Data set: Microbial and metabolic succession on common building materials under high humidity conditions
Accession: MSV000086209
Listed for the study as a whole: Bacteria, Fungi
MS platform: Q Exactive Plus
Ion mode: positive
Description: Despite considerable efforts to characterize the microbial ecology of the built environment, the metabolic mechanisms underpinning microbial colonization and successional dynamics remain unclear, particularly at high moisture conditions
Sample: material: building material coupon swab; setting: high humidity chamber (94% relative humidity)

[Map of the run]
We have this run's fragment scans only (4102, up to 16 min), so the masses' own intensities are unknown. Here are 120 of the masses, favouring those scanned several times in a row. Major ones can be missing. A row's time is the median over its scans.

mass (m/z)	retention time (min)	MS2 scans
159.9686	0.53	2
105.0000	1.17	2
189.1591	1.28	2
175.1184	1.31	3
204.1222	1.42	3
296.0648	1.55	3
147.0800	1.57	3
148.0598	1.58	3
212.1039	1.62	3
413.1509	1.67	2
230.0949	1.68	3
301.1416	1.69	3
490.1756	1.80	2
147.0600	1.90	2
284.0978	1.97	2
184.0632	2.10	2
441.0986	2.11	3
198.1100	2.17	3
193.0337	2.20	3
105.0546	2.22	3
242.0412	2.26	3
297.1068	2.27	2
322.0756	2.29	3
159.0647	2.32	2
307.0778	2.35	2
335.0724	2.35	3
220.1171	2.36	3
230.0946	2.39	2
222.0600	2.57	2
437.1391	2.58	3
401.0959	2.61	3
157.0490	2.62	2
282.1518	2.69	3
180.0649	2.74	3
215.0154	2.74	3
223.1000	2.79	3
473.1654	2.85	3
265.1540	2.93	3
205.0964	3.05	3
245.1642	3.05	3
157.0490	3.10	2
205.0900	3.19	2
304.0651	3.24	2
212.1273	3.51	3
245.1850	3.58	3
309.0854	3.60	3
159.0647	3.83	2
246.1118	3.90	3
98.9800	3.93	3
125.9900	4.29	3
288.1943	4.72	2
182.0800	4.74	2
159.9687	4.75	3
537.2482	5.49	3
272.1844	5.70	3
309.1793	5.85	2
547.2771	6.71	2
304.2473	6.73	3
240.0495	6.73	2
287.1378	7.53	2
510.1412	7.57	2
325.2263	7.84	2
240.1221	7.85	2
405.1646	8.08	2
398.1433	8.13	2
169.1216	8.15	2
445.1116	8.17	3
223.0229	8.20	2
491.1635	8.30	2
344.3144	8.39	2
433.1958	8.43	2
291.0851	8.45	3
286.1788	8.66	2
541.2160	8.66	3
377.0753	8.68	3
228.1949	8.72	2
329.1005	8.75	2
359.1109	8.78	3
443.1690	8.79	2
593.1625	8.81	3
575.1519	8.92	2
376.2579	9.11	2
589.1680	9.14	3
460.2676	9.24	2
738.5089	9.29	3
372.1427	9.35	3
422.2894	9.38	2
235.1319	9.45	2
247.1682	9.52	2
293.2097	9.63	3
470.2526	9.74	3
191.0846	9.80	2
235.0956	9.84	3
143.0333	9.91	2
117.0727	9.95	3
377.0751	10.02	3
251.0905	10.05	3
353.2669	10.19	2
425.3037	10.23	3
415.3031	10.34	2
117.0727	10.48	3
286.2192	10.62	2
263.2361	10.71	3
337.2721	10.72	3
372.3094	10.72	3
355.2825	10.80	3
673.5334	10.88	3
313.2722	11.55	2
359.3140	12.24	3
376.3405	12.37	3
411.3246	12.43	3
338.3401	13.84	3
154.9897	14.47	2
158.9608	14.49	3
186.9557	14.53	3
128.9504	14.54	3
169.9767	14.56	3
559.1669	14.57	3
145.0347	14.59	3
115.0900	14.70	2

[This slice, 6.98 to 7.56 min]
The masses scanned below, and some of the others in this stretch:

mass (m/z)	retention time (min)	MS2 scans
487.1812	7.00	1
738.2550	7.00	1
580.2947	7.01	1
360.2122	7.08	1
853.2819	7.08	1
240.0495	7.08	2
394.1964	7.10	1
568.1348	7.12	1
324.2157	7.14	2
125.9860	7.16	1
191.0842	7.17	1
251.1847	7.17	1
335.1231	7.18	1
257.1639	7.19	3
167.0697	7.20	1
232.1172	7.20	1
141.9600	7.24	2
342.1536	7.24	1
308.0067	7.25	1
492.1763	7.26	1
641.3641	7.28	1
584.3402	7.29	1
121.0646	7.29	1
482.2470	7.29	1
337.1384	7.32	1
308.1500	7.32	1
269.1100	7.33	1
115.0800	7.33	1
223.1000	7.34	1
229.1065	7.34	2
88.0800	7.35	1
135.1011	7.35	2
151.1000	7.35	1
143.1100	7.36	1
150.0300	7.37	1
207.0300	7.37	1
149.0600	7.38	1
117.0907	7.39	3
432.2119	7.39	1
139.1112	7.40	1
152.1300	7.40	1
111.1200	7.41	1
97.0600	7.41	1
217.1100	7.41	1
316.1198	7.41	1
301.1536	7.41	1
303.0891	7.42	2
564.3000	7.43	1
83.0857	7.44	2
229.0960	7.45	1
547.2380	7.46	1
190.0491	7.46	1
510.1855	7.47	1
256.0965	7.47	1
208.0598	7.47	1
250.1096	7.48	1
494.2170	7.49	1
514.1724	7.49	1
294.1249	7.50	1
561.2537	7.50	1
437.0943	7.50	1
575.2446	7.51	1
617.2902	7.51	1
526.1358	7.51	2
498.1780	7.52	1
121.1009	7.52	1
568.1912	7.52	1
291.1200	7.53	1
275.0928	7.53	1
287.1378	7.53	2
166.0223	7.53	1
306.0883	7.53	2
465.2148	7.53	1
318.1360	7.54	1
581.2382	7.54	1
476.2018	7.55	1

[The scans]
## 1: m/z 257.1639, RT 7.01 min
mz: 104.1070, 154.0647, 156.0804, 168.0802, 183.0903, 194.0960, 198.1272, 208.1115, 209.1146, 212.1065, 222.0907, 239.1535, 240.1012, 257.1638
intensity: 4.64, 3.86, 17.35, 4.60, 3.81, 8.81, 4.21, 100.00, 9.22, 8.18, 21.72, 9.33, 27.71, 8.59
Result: Ion C16H21N2O+, likely [M+H]+ of C16H20N2O; structure open. Likely class: Ergoline and derivatives.
Assigned peaks:
- 104.1070 C5H14NO+
- 156.0804 C11H10N+
- 168.0802 C12H10N+ (loss of C4H11NO)
- 194.0960 C14H12N+
- 198.1272 C14H16N+ (loss of C2H5NO)
- 208.1115 C15H14N+
- 212.1065 C14H14NO+ (loss of C2H7N)
- 239.1535 C16H19N2+ (loss of H2O)
- 257.1638 C16H21N2O+ precursor
Ranked candidates for C16H20N2O [M+H]+:
- Chanoclavine-I, CNC1Cc2c[nH]c3cccc(c23)C1C=C(C)CO 0.45
- Paliclavine, C=C(C)C(O)C1c2cccc3[nH]cc(c23)CC1NC 0.13
- Fumigaclavine B, CC1CN(C)C2Cc3c[nH]c4cccc(c34)C2C1O 0.08
- something else 0.34

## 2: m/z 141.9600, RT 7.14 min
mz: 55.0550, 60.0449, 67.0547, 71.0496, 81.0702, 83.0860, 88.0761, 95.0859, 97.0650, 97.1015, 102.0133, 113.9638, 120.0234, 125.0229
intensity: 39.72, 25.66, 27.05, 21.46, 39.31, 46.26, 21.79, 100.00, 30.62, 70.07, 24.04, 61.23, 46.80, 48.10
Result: No formula scored well. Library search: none.

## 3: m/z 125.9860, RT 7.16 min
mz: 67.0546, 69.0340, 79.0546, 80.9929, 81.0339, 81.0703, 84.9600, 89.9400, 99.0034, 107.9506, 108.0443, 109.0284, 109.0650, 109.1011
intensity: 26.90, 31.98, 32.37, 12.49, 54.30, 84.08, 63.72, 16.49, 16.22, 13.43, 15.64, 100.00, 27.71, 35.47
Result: No formula scored well. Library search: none.

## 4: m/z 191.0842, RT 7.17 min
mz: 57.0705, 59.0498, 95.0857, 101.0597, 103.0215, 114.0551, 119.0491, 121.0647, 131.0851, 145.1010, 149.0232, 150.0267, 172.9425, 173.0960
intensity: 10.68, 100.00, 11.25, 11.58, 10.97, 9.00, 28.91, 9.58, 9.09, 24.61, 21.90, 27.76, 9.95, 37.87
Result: Ion formula probably C7H15N2O2S+. The call may need more than this one scan.
Assigned peaks:
- 57.0705 C4H9+
- 59.0498 C3H7O+
- 95.0857 C7H11+ (loss of H4N2O2S)
- 101.0597 C5H9O2+ (loss of C2H6N2S)
- 103.0215 C4H7OS+ (loss of C3H8N2O)
- 114.0551 C5H8NO2+ (loss of C2H7NS)
Ranked candidates for C7H14N2O2S [M+H]+:
- S-[2-(3-aminopropanoylamino)ethyl] ethanethioate, CC(=O)SCCNC(=O)CCN 0.15
- 3-acetamido-N-(2-sulfanylethyl)propanamide, CC(=O)NCCC(=O)NCCS 0.03
- something else 0.82

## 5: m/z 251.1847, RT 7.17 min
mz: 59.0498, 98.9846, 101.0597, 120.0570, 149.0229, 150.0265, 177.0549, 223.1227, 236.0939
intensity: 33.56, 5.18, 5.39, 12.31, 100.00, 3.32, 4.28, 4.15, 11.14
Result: Low-mass fragments fit 59.0498 C3H7O+. No formula scored well. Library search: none.

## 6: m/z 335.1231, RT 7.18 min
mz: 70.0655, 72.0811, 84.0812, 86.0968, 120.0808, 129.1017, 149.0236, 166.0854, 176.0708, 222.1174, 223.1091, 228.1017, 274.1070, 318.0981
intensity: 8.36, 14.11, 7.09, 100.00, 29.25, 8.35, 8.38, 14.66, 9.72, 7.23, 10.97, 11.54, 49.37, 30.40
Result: Precursor loses NH3 to 318.0981. Ranked ion formulas (unconfirmed): C16H19N2O6+ 0.79. Assuming C16H19N2O6+: assigned product ions: 318.0981 C16H16NO6+, 274.1070 C15H16NO4+, 228.1017 C14H14NO2+, 176.0708 C10H10NO2+, 166.0854 C9H12NO2+, 149.0236 C8H5O3+, 129.1017 C6H13N2O+, 120.0808 C8H10N+, 86.0968 C5H12N+, 84.0812 C5H10N+, 72.0811 C4H10N+, 70.0655 C4H8N+. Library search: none.

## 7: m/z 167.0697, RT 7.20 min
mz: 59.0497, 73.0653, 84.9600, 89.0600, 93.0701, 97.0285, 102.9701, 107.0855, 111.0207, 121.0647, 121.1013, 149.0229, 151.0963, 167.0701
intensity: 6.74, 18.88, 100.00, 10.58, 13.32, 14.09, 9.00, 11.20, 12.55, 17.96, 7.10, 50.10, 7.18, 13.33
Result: Ion C9H11O3+, likely [M+H]+ of C9H10O3; structure open. Some main peaks are unassigned, so the spectrum may be mixed.

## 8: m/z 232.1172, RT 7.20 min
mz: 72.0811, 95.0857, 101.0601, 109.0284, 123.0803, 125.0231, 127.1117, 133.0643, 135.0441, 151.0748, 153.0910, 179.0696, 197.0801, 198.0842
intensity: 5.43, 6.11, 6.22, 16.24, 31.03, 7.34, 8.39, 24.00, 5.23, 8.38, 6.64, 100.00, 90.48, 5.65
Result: Ion C10H18NO5+, likely [M+NH4]+ of C10H14O5; structure open.
Assigned peaks:
- 95.0857 C7H11+
- 101.0601 C5H9O2+
- 109.0284 C6H5O2+
- 123.0803 C8H11O+
- 125.0231 C6H5O3+
- 127.1117 C8H15O+
- 133.0643 C9H9O+
- 135.0441 C8H7O2+
- 151.0748 C9H11O2+
- 153.0910 C9H13O2+ (loss of CH5NO3)
- 179.0696 C10H11O3+ (loss of 2 H2O + NH3)
- 197.0801 C10H13O4+ (loss of H2O + NH3)

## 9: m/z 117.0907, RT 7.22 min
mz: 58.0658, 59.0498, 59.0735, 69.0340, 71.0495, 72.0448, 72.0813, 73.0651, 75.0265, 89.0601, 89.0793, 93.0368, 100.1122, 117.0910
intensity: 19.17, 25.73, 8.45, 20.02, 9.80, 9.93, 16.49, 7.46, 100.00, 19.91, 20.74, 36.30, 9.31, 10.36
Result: Composition C6H13O2+; not identified further. This scan alone may not settle the call. Some main peaks are unassigned, so the spectrum may be mixed.

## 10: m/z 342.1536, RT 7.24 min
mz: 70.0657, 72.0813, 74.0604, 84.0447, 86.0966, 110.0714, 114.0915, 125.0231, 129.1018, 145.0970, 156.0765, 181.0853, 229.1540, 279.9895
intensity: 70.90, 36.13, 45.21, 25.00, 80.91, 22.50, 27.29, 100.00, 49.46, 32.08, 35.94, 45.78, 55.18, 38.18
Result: Ion formula probably C17H20N5O3+. The call may need more than this one scan.
Assigned peaks:
- 70.0657 C4H8N+
- 72.0813 C4H10N+
- 74.0604 C3H8NO+
- 84.0447 C4H6NO+
- 86.0966 C5H12N+
- 110.0714 C5H8N3+
- 114.0915 C6H12NO+
- 125.0231 C6H5O3+
- 129.1018 C6H13N2O+
- 145.0970 C6H13N2O2+
- 156.0765 C6H10N3O2+
- 181.0853 C10H13O3+

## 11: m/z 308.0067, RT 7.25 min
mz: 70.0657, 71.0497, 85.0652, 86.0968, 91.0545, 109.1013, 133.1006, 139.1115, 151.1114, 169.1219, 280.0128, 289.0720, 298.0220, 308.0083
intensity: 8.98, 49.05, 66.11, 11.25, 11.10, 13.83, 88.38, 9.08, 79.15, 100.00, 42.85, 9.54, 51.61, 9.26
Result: Precursor loses CO to 280.0128. Low-mass fragments fit 91.0545 C7H7+, 86.0968 C5H12N+, 85.0652 C5H9O+, 71.0497 C4H7O+, 70.0657 C4H8N+. No formula scored well. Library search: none.

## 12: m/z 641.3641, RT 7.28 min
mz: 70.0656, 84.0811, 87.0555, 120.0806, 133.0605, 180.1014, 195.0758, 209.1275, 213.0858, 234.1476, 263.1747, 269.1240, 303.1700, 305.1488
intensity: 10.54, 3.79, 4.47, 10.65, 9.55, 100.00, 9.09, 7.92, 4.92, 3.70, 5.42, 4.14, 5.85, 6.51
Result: Ion formula probably C33H49N6O7+.
Assigned peaks:
- 70.0656 C4H8N+
- 87.0555 C3H7N2O+
- 120.0806 C8H10N+
- 133.0605 C4H9N2O3+
- 180.1014 C10H14NO2+
- 195.0758 C9H11N2O3+
- 209.1275 C11H17N2O2+
- 213.0858 C9H13N2O4+
- 263.1747 C15H23N2O2+
- 269.1240 C11H17N4O4+
- 303.1700 C17H23N2O3+
- 305.1488 C16H21N2O4+

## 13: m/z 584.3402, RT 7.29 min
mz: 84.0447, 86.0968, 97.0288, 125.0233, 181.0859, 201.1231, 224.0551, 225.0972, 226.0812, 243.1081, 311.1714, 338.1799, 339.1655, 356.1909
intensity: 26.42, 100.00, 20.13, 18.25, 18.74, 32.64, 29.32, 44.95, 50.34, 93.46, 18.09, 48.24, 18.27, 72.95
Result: Ion C26H46N7O8+, likely [M+H]+ of C26H45N7O8; structure open. Likely class: Polypeptides.
Assigned peaks:
- 84.0447 C4H6NO+
- 86.0968 C5H12N+
- 97.0288 C5H5O2+
- 125.0233 C6H5O3+
- 181.0859 C10H13O3+
- 201.1231 C9H17N2O3+
- 224.0551 C10H10NO5+
- 226.0812 C9H12N3O4+
- 311.1714 C14H23N4O4+
- 338.1799 C14H28NO8+
- 339.1655 C15H23N4O5+
- 356.1909 C15H26N5O5+

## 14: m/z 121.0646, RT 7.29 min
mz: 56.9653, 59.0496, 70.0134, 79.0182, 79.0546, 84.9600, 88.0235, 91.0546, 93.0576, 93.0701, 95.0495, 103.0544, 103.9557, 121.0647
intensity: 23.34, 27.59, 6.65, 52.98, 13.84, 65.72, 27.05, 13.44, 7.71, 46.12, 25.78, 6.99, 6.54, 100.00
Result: Composition C8H9O+; not identified further.
Assigned peaks:
- 79.0182 C5H3O+ (loss of C3H6)
- 79.0546 C6H7+ (loss of C2H2O)
- 91.0546 C7H7+ (loss of CH2O)
- 93.0701 C7H9+ (loss of CO)
- 95.0495 C6H7O+ (loss of C2H2)
- 103.0544 C8H7+ (loss of H2O)
- 121.0647 C8H9O+ precursor

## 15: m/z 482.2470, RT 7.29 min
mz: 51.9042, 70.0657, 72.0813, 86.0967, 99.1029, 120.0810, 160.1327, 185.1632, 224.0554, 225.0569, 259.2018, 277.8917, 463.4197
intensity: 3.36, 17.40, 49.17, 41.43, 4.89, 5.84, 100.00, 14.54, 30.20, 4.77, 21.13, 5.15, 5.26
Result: Low-mass fragments fit 120.0810 C8H10N+, 86.0967 C5H12N+, 72.0813 C4H10N+, 70.0657 C4H8N+. Commonly read as 86.0967 (leucine or isoleucine immonium), 70.0657 (proline immonium), though other structures fit. Ranked ion formulas (unconfirmed): C23H36N3O8+ 0.08. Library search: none.

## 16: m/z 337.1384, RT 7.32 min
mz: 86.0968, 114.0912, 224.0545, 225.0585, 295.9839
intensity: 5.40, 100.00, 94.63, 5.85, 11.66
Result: Ion formula probably C16H21N2O6+. This ion alone may not settle the call.
Assigned peaks:
- 86.0968 C5H12N+
- 114.0912 C6H12NO+
- 224.0545 C10H10NO5+

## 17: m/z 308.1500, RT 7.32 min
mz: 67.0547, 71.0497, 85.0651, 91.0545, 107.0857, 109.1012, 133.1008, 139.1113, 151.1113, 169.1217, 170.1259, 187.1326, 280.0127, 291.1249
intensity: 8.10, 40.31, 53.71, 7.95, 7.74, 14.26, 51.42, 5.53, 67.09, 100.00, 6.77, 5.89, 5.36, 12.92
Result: Composition C13H26NO5S+; not identified further. Likely class: Carboxylic acids and derivatives.
Assigned peaks:
- 67.0547 C5H7+
- 71.0497 C4H7O+
- 85.0651 C5H9O+
- 91.0545 C7H7+
- 107.0857 C8H11+
- 109.1012 C8H13+
- 133.1008 C10H13+
- 139.1113 C9H15O+
- 151.1113 C10H15O+
- 169.1217 C10H17O2+
- 187.1326 C10H19O3+
- 291.1249 C13H23O5S+ (loss of NH3)

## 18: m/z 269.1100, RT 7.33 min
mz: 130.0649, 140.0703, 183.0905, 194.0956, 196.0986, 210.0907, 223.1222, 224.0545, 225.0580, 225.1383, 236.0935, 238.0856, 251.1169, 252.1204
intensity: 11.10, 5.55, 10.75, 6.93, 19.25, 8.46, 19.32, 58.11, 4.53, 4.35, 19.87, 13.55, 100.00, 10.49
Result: Low-mass fragments fit 140.0703 C7H10NO2+, 130.0649 C9H8N+. No formula scored well. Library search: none.

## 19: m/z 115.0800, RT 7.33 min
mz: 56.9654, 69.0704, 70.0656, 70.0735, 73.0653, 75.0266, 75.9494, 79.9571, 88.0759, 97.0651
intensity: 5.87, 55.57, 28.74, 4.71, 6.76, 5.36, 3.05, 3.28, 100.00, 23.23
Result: No formula scored well. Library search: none.

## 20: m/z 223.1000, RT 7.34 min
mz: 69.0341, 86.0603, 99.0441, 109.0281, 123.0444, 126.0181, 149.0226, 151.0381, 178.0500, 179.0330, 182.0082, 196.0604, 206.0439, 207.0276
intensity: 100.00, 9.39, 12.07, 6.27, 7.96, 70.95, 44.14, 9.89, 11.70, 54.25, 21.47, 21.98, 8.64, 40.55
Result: No formula scored well. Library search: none.

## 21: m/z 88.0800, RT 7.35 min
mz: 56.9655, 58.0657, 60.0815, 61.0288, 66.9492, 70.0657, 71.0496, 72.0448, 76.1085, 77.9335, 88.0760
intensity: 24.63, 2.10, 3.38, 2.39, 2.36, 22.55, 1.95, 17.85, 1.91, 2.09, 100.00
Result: No formula scored well. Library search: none.

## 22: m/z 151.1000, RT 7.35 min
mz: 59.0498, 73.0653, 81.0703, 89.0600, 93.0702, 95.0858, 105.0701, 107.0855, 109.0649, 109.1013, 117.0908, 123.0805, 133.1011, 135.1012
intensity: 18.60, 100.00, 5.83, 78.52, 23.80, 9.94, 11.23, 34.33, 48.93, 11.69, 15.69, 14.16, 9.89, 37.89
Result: Low-mass fragments fit 123.0805 C8H11O+, 109.1013 C8H13+, 109.0649 C7H9O+, 107.0855 C8H11+, 105.0701 C8H9+, 95.0858 C7H11+, 93.0702 C7H9+, 81.0703 C6H9+. No formula scored well. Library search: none.

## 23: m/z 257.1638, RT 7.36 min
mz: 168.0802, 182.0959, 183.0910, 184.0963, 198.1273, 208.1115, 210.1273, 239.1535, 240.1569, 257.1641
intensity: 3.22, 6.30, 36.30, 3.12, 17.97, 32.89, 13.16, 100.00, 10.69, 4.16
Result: Ion C16H21N2O+, likely [M+H]+ of C16H20N2O; structure open.
Assigned peaks:
- 182.0959 C13H12N+ (loss of C3H9NO)
- 183.0910 C12H11N2+ (loss of C4H10O)
- 198.1273 C14H16N+ (loss of C2H5NO)
- 208.1115 C15H14N+
- 210.1273 C15H16N+ (loss of CH5NO)
- 239.1535 C16H19N2+ (loss of H2O)
- 257.1641 C16H21N2O+ precursor

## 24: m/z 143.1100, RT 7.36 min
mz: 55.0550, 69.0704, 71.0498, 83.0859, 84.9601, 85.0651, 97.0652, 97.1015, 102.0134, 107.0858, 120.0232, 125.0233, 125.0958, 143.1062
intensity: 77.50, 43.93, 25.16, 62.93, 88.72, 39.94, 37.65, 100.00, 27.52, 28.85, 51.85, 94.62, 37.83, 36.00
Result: No formula scored well. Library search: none.

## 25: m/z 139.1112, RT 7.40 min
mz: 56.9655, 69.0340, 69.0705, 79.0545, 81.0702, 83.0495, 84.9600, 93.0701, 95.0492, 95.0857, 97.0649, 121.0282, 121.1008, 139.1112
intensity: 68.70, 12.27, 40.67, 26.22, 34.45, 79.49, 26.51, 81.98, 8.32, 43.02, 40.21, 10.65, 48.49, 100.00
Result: Composition C9H15O+; not identified further.
Assigned peaks:
- 69.0340 C4H5O+ (loss of C5H10)
- 69.0705 C5H9+ (loss of C4H6O)
- 79.0545 C6H7+ (loss of C3H8O)
- 81.0702 C6H9+ (loss of C3H6O)
- 83.0495 C5H7O+ (loss of C4H8)
- 93.0701 C7H9+ (loss of C2H6O)
- 95.0492 C6H7O+ (loss of C3H8)
- 95.0857 C7H11+ (loss of C2H4O)
- 97.0649 C6H9O+ (loss of C3H6)
- 121.1008 C9H13+ (loss of H2O)
- 139.1112 C9H15O+ precursor
Ranked candidates for C9H14O [M+H]+:
- Trans,cis-2,6-Nonadienal, CCC=CCCC=CC=O 0.14
- 7-methyloct-6-en-1-yn-3-ol, C#CC(O)CCC=C(C)C 0.05
- CC(C)C1C=CC(=O)CC1 0.05
- something else 0.76

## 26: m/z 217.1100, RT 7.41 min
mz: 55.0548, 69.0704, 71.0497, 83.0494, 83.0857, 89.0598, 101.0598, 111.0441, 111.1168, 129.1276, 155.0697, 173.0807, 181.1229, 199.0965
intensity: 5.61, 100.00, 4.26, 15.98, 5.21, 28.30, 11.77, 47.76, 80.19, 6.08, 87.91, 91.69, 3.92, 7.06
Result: Low-mass fragments fit 129.1276 C8H17O+, 111.1168 C8H15+, 83.0857 C6H11+, 83.0494 C5H7O+, 69.0704 C5H9+, 55.0548 C4H7+. No formula scored well. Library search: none.

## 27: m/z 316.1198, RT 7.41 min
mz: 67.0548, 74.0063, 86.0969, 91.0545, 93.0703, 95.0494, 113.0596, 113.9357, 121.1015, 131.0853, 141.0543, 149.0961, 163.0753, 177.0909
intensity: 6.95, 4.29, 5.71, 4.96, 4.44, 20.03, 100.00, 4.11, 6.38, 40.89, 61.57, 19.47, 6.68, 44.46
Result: Ion formula probably C14H22NO5S+.
Assigned peaks:
- 67.0548 C5H7+
- 74.0063 C2H4NS+
- 86.0969 C5H12N+
- 91.0545 C7H7+
- 93.0703 C7H9+
- 95.0494 C6H7O+
- 113.0596 C6H9O2+
- 121.1015 C9H13+
- 131.0853 C10H11+
- 141.0543 C7H9O3+
- 149.0961 C10H13O+
- 163.0753 C10H11O2+
- 177.0909 C11H13O2+

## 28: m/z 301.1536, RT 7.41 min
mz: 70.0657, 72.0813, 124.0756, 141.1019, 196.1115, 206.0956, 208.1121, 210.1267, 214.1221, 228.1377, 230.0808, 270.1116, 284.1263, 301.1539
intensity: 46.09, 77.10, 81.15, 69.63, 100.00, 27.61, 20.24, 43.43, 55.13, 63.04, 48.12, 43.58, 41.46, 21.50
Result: Composition C17H21N2O3+; not identified further.
Assigned peaks:
- 70.0657 C4H8N+
- 72.0813 C4H10N+
- 124.0756 C7H10NO+
- 141.1019 C7H13N2O+
- 196.1115 C14H14N+
- 206.0956 C15H12N+
- 208.1121 C15H14N+ (loss of C2H7NO3)
- 210.1267 C15H16N+ (loss of C2H5NO3)
- 214.1221 C14H16NO+ (loss of C3H5NO2)
- 228.1377 C15H18NO+ (loss of C2H3NO2)
- 230.0808 C13H12NO3+ (loss of C4H9N)
- 270.1116 C16H16NO3+ (loss of CH5N)
- 301.1539 C17H21N2O3+ precursor

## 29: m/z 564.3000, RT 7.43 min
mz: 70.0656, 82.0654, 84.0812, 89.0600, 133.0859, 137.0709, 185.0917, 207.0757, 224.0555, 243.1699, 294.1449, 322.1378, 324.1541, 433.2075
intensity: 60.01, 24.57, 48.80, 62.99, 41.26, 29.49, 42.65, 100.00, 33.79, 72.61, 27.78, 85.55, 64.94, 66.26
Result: Tentatively CCC(C)C1NC(=O)C2CCCCN2C(=O)C2CCCN2C(=O)CC(C(=O)O)NC(=O)C2CC(CCN2)OC1=O or a related isomer (C27H41N5O8, [M+H]+).
Assigned peaks:
- 70.0656 C4H8N+
- 82.0654 C5H8N+
- 84.0812 C5H10N+
- 137.0709 C7H9N2O+
- 185.0917 C8H13N2O3+
- 207.0757 C10H11N2O3+
- 243.1699 C12H23N2O3+
- 294.1449 C14H20N3O4+
- 322.1378 C15H20N3O5+
- 324.1541 C15H22N3O5+
- 433.2075 C21H29N4O6+
Ranked candidates for C27H41N5O8 [M+H]+:
- CCC(C)C1NC(=O)C2CCCCN2C(=O)C2CCCN2C(=O)CC(C(=O)O)NC(=O)C2CC(CCN2)OC1=O 0.23
- something else 0.77

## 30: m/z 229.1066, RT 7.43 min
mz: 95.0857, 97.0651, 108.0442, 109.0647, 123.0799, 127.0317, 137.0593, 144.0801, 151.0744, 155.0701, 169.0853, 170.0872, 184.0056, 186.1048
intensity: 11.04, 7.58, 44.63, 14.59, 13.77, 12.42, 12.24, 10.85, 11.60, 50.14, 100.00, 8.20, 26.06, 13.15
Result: Ion C11H17O5+, likely [M+H]+ of C11H16O5; structure open. This scan alone may not settle the call.
Assigned peaks:
- 95.0857 C7H11+
- 97.0651 C6H9O+
- 109.0647 C7H9O+
- 123.0799 C8H11O+
- 137.0593 C8H9O2+ (loss of C3H8O3)
- 151.0744 C9H11O2+ (loss of C2H6O3)
- 155.0701 C8H11O3+ (loss of C3H6O2)
- 169.0853 C9H13O3+ (loss of C2H4O2)

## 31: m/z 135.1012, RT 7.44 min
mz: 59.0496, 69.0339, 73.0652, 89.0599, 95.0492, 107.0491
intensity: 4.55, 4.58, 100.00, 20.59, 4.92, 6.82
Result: Composition C6H15O3+; not identified further.
Assigned peaks:
- 59.0496 C3H7O+ (loss of C3H8O2)
- 69.0339 C4H5O+
- 73.0652 C4H9O+ (loss of C2H6O2)
- 89.0599 C4H9O2+ (loss of C2H6O)

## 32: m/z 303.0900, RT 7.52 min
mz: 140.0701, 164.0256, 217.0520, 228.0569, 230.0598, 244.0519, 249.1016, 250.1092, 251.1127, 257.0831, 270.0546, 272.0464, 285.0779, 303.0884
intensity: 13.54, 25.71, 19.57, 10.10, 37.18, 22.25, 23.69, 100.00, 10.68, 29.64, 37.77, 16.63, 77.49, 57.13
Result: Ion formula probably C16H16ClN2O2+. This scan alone may not settle the call.
Assigned peaks:
- 140.0701 C7H10NO2+
- 164.0256 C9H7ClN+
- 217.0520 C12H10ClN2+ (loss of C4H6O2)
- 228.0569 C14H11ClN+ (loss of C2H5NO2)
- 230.0598 C13H11ClN2+•
- 244.0519 C14H11ClNO+ (loss of C2H5NO)
- 249.1016 C16H13N2O+
- 250.1092 C16H14N2O+•
- 257.0831 C15H14ClN2+ (loss of CH2O2)
- 270.0546 C15H11ClN2O+•
- 272.0464 C15H11ClNO2+ (loss of CH5N)
- 285.0779 C16H14ClN2O+ (loss of H2O)
- 303.0884 C16H16ClN2O2+ precursor
Ranked candidates for C16H15ClN2O2 [M+H]+:
- 8-Chlororugulovasine A, CNC1Cc2c[nH]c3c(Cl)ccc(c23)C12C=C(C)C(=O)O2 0.26
- something else 0.74

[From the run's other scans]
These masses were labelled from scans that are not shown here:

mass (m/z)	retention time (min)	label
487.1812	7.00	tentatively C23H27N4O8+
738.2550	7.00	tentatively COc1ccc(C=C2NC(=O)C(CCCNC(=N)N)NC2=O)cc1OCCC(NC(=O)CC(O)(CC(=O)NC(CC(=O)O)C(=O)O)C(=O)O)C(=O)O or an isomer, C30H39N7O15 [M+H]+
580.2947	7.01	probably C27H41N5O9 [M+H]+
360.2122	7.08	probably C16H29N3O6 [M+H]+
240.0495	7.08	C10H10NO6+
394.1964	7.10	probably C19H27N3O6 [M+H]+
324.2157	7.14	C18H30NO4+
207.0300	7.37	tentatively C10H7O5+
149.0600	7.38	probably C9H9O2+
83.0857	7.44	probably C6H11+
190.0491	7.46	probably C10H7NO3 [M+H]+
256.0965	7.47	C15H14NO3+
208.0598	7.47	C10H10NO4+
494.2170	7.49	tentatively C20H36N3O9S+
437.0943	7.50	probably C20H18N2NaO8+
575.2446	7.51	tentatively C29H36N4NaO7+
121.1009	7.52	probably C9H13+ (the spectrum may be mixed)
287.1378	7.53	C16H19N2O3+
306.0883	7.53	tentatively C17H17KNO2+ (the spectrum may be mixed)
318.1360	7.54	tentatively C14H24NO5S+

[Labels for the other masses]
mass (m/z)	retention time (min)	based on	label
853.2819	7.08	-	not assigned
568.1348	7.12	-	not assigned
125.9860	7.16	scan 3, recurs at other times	not assigned (perhaps background, or a peak's tail)
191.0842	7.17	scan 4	tentatively C7H15N2O2S+
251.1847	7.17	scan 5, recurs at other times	not assigned (perhaps background, or a peak's tail)
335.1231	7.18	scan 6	not assigned
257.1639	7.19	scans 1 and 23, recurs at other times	probably C16H20N2O [M+H]+ (perhaps background, or a peak's tail)
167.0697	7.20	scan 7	probably C9H10O3 [M+H]+ (the spectrum may be mixed)
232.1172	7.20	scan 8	probably C10H14O5 [M+NH4]+
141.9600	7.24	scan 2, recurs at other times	not assigned (perhaps background, or a peak's tail)
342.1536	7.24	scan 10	tentatively C17H20N5O3+
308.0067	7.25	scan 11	not assigned
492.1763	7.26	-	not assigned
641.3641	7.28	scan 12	tentatively C33H49N6O7+
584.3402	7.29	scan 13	probably C26H45N7O8 [M+H]+
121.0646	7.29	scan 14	C8H9O+
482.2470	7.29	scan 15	not assigned
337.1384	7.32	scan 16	tentatively C16H21N2O6+
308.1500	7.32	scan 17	C13H26NO5S+
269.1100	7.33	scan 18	not assigned
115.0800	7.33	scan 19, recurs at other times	not assigned (perhaps background, or a peak's tail)
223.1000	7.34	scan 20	not assigned
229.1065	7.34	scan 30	probably C11H16O5 [M+H]+
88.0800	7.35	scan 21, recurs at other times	not assigned (perhaps background, or a peak's tail)
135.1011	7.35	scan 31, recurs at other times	C6H15O3+ (perhaps background, or a peak's tail)
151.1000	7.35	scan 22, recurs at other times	not assigned (perhaps background, or a peak's tail)
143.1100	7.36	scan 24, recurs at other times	not assigned (perhaps background, or a peak's tail)
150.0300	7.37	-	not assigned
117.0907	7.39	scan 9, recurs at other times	probably C6H13O2+ (the spectrum may be mixed) (perhaps background, or a peak's tail)
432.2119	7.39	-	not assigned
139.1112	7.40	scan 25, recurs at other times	C9H15O+ (perhaps background, or a peak's tail)
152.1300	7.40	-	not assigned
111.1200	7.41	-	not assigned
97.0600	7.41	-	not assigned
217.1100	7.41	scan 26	not assigned
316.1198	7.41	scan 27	tentatively C14H22NO5S+
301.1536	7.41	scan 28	C17H21N2O3+
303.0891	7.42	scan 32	tentatively C16H16ClN2O2+
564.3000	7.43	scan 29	tentatively CCC(C)C1NC(=O)C2CCCCN2C(=O)C2CCCN2C(=O)CC(C(=O)O)NC(=O)C2CC(CCN2)OC1=O or an isomer, C27H41N5O8 [M+H]+
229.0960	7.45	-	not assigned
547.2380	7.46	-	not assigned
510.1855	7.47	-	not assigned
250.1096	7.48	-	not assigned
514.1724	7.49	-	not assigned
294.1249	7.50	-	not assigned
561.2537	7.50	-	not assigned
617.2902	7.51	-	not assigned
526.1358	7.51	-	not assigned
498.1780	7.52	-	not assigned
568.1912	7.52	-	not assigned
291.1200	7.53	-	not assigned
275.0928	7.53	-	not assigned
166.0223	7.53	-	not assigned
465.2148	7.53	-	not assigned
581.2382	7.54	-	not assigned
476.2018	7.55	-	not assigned